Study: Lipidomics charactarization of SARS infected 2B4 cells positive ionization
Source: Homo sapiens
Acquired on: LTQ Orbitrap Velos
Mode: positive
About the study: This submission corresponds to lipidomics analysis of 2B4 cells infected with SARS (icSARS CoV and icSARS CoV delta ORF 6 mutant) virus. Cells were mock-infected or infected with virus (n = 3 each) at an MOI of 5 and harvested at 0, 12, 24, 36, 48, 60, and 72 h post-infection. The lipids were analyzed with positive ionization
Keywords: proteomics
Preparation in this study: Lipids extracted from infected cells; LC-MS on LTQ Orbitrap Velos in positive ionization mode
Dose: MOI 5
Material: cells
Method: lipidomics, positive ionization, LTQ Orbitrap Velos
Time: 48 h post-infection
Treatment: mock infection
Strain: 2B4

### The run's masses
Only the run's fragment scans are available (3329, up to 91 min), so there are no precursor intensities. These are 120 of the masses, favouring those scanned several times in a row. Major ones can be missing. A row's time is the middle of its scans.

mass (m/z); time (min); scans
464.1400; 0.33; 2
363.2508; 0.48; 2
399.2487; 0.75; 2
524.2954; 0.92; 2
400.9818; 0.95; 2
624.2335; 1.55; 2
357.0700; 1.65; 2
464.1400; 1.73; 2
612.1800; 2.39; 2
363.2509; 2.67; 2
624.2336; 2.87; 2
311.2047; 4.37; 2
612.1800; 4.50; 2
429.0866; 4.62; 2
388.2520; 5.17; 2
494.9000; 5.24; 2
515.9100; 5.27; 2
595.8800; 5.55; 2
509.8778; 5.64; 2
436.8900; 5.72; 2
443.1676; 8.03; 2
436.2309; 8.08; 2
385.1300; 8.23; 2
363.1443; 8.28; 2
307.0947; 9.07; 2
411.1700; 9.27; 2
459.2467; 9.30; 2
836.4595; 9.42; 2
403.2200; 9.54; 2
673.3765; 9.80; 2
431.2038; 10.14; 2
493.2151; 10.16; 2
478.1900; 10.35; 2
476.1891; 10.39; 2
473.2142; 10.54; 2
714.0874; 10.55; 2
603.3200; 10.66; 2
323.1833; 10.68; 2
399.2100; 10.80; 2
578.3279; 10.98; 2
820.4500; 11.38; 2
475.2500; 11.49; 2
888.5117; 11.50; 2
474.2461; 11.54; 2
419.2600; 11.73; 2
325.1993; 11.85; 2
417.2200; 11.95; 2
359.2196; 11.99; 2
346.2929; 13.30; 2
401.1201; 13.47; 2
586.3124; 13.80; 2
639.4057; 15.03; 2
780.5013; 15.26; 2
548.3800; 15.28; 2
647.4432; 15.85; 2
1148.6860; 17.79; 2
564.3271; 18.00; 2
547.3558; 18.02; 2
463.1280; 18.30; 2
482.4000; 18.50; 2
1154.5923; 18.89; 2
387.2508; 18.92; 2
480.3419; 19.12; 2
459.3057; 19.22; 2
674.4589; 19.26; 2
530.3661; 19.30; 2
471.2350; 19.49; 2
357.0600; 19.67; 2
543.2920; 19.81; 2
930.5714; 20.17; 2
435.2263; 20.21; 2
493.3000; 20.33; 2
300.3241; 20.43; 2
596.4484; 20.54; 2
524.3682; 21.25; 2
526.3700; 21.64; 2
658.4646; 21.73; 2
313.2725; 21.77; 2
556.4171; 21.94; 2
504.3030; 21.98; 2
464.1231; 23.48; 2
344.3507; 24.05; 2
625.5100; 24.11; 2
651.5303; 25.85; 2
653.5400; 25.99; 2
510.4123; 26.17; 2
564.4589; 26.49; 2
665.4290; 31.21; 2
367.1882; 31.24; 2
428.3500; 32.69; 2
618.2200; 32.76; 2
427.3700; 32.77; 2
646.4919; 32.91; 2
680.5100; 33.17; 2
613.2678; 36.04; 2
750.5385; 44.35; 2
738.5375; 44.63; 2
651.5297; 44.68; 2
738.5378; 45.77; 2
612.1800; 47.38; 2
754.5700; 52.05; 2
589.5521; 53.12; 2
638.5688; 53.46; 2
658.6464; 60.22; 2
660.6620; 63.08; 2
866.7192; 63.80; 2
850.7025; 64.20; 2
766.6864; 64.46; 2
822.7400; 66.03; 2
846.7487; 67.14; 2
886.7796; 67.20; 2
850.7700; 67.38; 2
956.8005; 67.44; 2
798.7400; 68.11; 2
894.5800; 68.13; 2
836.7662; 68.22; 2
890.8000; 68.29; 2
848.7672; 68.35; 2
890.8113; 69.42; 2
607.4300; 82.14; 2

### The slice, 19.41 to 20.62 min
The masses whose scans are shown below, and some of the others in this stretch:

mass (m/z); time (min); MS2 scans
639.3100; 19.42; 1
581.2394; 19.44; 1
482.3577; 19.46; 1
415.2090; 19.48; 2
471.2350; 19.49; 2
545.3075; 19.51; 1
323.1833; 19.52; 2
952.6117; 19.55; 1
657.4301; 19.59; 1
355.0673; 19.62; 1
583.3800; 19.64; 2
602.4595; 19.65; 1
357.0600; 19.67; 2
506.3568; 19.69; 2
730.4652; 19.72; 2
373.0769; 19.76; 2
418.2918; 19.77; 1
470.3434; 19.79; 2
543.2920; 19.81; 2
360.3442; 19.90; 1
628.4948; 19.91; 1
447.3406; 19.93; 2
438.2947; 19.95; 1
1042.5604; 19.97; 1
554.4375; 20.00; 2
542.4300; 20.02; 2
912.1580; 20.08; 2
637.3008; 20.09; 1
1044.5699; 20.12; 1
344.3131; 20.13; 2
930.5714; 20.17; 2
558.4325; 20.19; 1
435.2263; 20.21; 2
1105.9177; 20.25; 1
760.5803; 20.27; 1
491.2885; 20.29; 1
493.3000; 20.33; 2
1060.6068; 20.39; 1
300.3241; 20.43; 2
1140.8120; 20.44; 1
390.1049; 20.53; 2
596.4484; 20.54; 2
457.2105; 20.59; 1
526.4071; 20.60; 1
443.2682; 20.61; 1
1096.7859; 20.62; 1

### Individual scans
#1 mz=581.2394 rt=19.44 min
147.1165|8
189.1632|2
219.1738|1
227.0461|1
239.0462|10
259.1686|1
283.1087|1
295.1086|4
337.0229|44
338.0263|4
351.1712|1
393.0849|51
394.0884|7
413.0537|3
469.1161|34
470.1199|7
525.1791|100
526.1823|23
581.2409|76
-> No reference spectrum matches. No confident formula. Neutral losses: C4H8 to 525.1791. Low-mass fragments fit 147.1165 C11H15+.

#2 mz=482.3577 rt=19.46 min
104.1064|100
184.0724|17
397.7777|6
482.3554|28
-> Ion formula probably C24H53NO6P+. A better scan would help confirm this. Confidence 0.75.
Fragment ions: 104.1064 C5H14NO+ | 184.0724 C5H15NO4P+ | 482.3554 precursor

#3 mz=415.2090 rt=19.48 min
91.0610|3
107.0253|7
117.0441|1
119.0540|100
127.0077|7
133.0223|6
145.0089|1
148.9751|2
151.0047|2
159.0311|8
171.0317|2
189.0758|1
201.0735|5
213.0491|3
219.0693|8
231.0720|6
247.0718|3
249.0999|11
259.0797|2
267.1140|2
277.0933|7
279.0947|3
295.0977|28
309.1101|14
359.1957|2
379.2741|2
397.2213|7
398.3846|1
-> Composition C24H31O6+; not identified further. A better scan would help confirm this.

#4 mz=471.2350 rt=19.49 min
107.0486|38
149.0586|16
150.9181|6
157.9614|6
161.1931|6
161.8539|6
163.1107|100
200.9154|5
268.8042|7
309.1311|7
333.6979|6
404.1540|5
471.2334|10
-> Likely formula C27H34O7 ([M+H]+, ion C27H35O7+). Confidence 0.72.
Fragment ions: 107.0486 C7H7O+ | 149.0586 C9H9O2+ | 163.1107 C11H15O+ | 309.1311 C16H21O6+ | 471.2334 precursor
Chance of each structure for C27H34O7 [M+H]+: CC(C)(C)c1cc(CCC(=O)OCC2(COC(=O)CCc3ccc(O)cc3)COC2)ccc1O (in silico): 17% | something else: 83%

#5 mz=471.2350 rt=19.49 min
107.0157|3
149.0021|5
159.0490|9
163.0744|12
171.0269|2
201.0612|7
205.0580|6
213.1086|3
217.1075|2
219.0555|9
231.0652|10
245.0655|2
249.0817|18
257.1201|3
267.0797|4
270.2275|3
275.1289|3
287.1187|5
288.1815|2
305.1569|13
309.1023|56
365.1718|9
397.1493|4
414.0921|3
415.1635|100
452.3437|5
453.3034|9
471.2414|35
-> Composition C27H35O7+; not identified further. A better scan would help confirm this. Much of the strong signal is not assigned to this ion.

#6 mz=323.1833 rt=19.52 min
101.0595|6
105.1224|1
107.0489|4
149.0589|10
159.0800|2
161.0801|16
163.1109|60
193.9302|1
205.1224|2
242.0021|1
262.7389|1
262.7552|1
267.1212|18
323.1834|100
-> Ion formula probably C18H27O5+. Confidence 0.60.
Fragment ions: 101.0595 C5H9O2+ | 107.0489 C7H7O+ | 149.0589 C9H9O2+ | 161.0801 C7H13O4+ | 163.1109 C11H15O+ | 267.1212 C14H19O5+ | 323.1834 precursor
Chance of each structure for C18H26O5 [M+H]+: CC(C)(C)c1cc(CCC(=O)OCC2(CO)COC2)ccc1O (in silico): 14% | something else: 86%

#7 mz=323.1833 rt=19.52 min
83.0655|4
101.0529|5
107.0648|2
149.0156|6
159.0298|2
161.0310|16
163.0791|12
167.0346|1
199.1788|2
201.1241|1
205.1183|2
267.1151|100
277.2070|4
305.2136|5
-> Ion formula probably C18H27O5+. A better scan would help confirm this. Much of the strong signal is not assigned to this ion.

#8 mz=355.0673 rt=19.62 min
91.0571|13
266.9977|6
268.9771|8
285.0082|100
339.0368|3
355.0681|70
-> Likely siloxane background ion. Confidence 0.95.

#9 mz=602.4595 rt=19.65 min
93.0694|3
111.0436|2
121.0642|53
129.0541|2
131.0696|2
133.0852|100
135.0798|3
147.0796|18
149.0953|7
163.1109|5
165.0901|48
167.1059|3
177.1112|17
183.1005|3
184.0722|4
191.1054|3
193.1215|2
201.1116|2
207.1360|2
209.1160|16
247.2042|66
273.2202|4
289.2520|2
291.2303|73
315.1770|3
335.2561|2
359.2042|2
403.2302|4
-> Likely formula C33H60O8 ([M+NH4]+, ion C33H64NO8+). Confidence 0.94. Likely class: Phenol ethers.
Fragment ions: 121.0642 C8H9O+ | 147.0796 C10H11O+ | 149.0953 C10H13O+ | 163.1109 C11H15O+ | 165.0901 C10H13O2+ | 209.1160 C12H17O3+ | 247.2042 C17H27O+ | 291.2303 C19H31O2+

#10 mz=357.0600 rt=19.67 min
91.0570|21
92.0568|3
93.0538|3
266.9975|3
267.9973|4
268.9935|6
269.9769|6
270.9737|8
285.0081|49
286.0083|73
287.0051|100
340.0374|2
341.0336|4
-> Likely inorganic or metal-containing ion. A better scan would help confirm this. Confidence 0.73.

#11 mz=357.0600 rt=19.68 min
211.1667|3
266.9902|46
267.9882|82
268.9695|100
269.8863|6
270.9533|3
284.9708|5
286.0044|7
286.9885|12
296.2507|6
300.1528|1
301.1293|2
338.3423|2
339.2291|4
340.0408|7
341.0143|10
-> Likely inorganic or metal-containing ion. A better scan would help confirm this. Confidence 0.73.

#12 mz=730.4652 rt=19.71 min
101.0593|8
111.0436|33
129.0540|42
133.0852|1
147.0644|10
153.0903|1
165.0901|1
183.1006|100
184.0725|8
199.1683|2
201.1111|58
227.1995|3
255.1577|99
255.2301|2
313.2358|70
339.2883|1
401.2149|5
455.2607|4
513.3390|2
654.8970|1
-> Ion formula probably C38H68NO12+. Confidence 0.66.
Fragment ions: 101.0593 C5H9O2+ | 111.0436 C6H7O2+ | 129.0540 C6H9O3+ | 147.0644 C6H11O4+ | 183.1006 C10H15O3+ | 201.1111 C10H17O4+ | 255.1577 C14H23O4+ | 313.2358 C18H33O4+ | 401.2149 C20H33O8+

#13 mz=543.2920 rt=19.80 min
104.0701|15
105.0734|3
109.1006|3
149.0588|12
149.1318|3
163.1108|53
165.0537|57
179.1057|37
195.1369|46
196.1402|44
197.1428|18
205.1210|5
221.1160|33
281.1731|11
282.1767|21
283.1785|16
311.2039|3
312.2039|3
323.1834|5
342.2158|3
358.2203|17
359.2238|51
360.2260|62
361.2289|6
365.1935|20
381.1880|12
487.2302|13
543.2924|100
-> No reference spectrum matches. No confident formula. Neutral losses: C4H8 to 487.2302. Low-mass fragments fit 163.1108 C11H15O+, 104.0701 C4H10NO2+.

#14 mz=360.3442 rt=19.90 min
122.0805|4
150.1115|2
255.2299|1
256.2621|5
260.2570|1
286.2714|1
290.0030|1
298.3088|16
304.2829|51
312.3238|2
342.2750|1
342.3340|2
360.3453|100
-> Composition C21H46NO3+; not identified further. Confidence 0.92.
Fragment ions: 122.0805 C4H12NO3+ | 256.2621 C16H34NO+ | 298.3088 C19H40NO+ | 304.2829 C17H38NO3+ | 360.3453 precursor
Chance of each structure for C21H45NO3 [M+H]+: CCCCCCCCCCCCCCCCC[N+]([O-])(CCO)CCO (in silico): 12% | something else: 88%

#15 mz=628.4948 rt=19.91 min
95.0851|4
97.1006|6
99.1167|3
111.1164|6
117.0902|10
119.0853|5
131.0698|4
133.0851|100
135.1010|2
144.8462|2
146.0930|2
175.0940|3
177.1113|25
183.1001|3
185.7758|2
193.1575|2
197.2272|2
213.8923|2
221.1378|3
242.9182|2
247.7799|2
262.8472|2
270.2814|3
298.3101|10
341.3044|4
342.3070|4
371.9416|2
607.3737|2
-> Likely formula C32H66O10 ([M+NH4]+, ion C32H70NO10+). Confidence 0.97. Likely class: Organooxygen compounds.
Fragment ions: 97.1006 C7H13+ | 111.1164 C8H15+ | 117.0902 C6H13O2+ | 119.0853 C9H11+ | 133.0851 C6H13O3+ | 177.1113 C8H17O4+ | 298.3101 C19H40NO+
Chance of each structure for C32H66O10 [M+NH4]+: CCCCCCCCCCCCCCOCCOCCOCCOCCOCCOCCOCCOCCOCCO: 43% | something else: 57%

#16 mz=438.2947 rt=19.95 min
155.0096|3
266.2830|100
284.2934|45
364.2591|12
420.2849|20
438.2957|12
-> [M+H]+ of LPE O-16:1, C21H44NO6P; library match, given at the level the spectrum supports.
Fragment ions: 155.0096 C3H8O5P+ | 266.2830 C18H36N+ | 284.2934 C18H38NO+ | 364.2591 C18H39NO4P+ | 420.2849 C21H43NO5P+ | 438.2957 precursor

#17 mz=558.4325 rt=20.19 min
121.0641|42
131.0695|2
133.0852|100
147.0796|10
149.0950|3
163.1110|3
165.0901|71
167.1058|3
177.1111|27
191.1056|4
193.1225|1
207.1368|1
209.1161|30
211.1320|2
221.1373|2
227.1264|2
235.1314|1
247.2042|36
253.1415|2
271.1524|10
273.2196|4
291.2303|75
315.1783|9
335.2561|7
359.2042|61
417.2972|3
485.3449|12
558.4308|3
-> Likely formula C31H56O7 ([M+NH4]+, ion C31H60NO7+). Confidence 0.94.
Fragment ions: 121.0641 C8H9O+ | 147.0796 C10H11O+ | 165.0901 C10H13O2+ | 191.1056 C12H15O2+ | 209.1161 C12H17O3+ | 247.2042 C17H27O+ | 271.1524 C14H23O5+ | 291.2303 C19H31O2+ | 315.1783 C16H27O6+ | 359.2042 C18H31O7+ | 485.3449 C27H49O7+ | 558.4308 precursor

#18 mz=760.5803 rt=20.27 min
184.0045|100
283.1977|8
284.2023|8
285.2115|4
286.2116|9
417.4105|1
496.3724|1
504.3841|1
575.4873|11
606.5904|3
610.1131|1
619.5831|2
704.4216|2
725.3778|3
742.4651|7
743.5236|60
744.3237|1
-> Composition C42H83NO8P+; not identified further. A better scan would help confirm this.

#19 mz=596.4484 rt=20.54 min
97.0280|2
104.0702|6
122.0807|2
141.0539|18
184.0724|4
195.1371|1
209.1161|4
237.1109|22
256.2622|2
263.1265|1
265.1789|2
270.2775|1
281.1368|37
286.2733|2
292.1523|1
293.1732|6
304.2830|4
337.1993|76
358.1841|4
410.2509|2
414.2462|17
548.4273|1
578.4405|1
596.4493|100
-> C34H62NO7+ fits the precursor's mass; [M+H]+ of C34H61NO7. Structure not assigned.
Fragment ions: 104.0702 C4H10NO2+ | 141.0539 C7H9O3+ | 209.1161 C12H17O3+ | 237.1109 C13H17O4+ | 281.1368 C15H21O5+ | 293.1732 C17H25O4+ | 304.2830 C17H38NO3+ | 337.1993 C19H29O5+ | 358.1841 C17H28NO7+ | 414.2462 C21H36NO7+ | 596.4493 precursor

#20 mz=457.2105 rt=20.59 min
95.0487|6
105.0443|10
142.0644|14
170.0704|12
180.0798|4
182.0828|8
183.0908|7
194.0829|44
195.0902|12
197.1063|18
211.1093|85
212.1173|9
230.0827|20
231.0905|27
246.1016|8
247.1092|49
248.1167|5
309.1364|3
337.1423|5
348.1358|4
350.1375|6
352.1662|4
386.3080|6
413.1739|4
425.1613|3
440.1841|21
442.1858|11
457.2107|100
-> Putatively Sudan Black B (C29H24N6, [M+H]+): CC1(C)Nc2cccc3c(N=Nc4ccc(N=Nc5ccccc5)c5ccccc45)ccc(c23)N1.
Fragment ions: 105.0443 C6H5N2+ (piece *N=Nc1ccccc1) | 142.0644 C10H8N+ | 170.0704 C10H8N3+ | 180.0798 C13H10N+ | 183.0908 C12H11N2+ | 194.0829 C13H10N2+• | 195.0902 C13H11N2+ | 197.1063 C13H13N2+ (piece *c1ccc2c3c(cccc13)NC(C)(C)N2) | 211.1093 C13H13N3+• | 212.1173 C13H14N3+ | 230.0827 C16H10N2+• | 231.0905 C16H11N2+ (piece *c1ccc(N=Nc2ccccc2)c2ccccc12) | 246.1016 C16H12N3+ | 247.1092 C16H13N3+• | 248.1167 C16H14N3+ | 309.1364 C22H17N2+ | 337.1423 C22H17N4+ | 350.1375 C22H16N5+ | 413.1739 C28H21N4+ | 440.1841 C29H22N5+ | 442.1858 C28H22N6+• | 457.2107 precursor

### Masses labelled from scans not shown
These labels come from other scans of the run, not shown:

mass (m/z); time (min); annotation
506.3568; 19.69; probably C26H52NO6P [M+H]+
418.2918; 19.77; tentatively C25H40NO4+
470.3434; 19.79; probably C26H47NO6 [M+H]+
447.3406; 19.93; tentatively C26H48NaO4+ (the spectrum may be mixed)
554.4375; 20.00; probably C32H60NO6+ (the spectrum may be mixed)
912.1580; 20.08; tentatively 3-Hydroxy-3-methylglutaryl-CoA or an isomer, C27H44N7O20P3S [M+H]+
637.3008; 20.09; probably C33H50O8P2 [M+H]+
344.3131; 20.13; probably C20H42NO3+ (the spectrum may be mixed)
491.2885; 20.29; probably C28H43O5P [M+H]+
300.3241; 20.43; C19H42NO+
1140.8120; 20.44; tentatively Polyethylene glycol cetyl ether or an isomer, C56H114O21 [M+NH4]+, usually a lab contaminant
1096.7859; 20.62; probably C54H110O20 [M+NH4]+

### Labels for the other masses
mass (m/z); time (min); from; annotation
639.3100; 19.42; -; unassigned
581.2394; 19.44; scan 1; unassigned
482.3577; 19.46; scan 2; tentatively C24H53NO6P+
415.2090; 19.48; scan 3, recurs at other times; probably C24H31O6+ (perhaps background, or a peak's tail)
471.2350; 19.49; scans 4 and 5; probably C27H34O7 [M+H]+
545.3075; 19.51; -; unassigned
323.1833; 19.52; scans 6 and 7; tentatively C18H27O5+
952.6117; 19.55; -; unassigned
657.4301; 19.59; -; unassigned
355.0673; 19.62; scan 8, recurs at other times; probably a siloxane background ion (perhaps background, or a peak's tail)
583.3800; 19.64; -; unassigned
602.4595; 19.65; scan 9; probably C33H60O8 [M+NH4]+
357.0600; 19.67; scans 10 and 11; probably an inorganic or metal-containing ion
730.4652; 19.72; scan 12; tentatively C38H68NO12+
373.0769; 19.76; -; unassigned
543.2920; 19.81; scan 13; unassigned
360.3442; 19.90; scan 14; C21H46NO3+
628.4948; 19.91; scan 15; probably C32H66O10 [M+NH4]+
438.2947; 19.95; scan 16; putatively LPE O-16:1, C21H44NO6P [M+H]+
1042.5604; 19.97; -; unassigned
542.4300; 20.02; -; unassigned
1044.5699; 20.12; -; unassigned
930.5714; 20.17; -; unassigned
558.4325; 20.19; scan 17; probably C31H56O7 [M+NH4]+
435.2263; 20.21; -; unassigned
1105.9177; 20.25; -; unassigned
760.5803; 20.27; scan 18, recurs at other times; probably C42H83NO8P+ (perhaps background, or a peak's tail)
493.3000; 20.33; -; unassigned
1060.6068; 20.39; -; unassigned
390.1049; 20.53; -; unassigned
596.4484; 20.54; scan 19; probably C34H61NO7 [M+H]+
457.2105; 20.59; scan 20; putatively Sudan Black B, C29H24N6 [M+H]+, usually a lab contaminant
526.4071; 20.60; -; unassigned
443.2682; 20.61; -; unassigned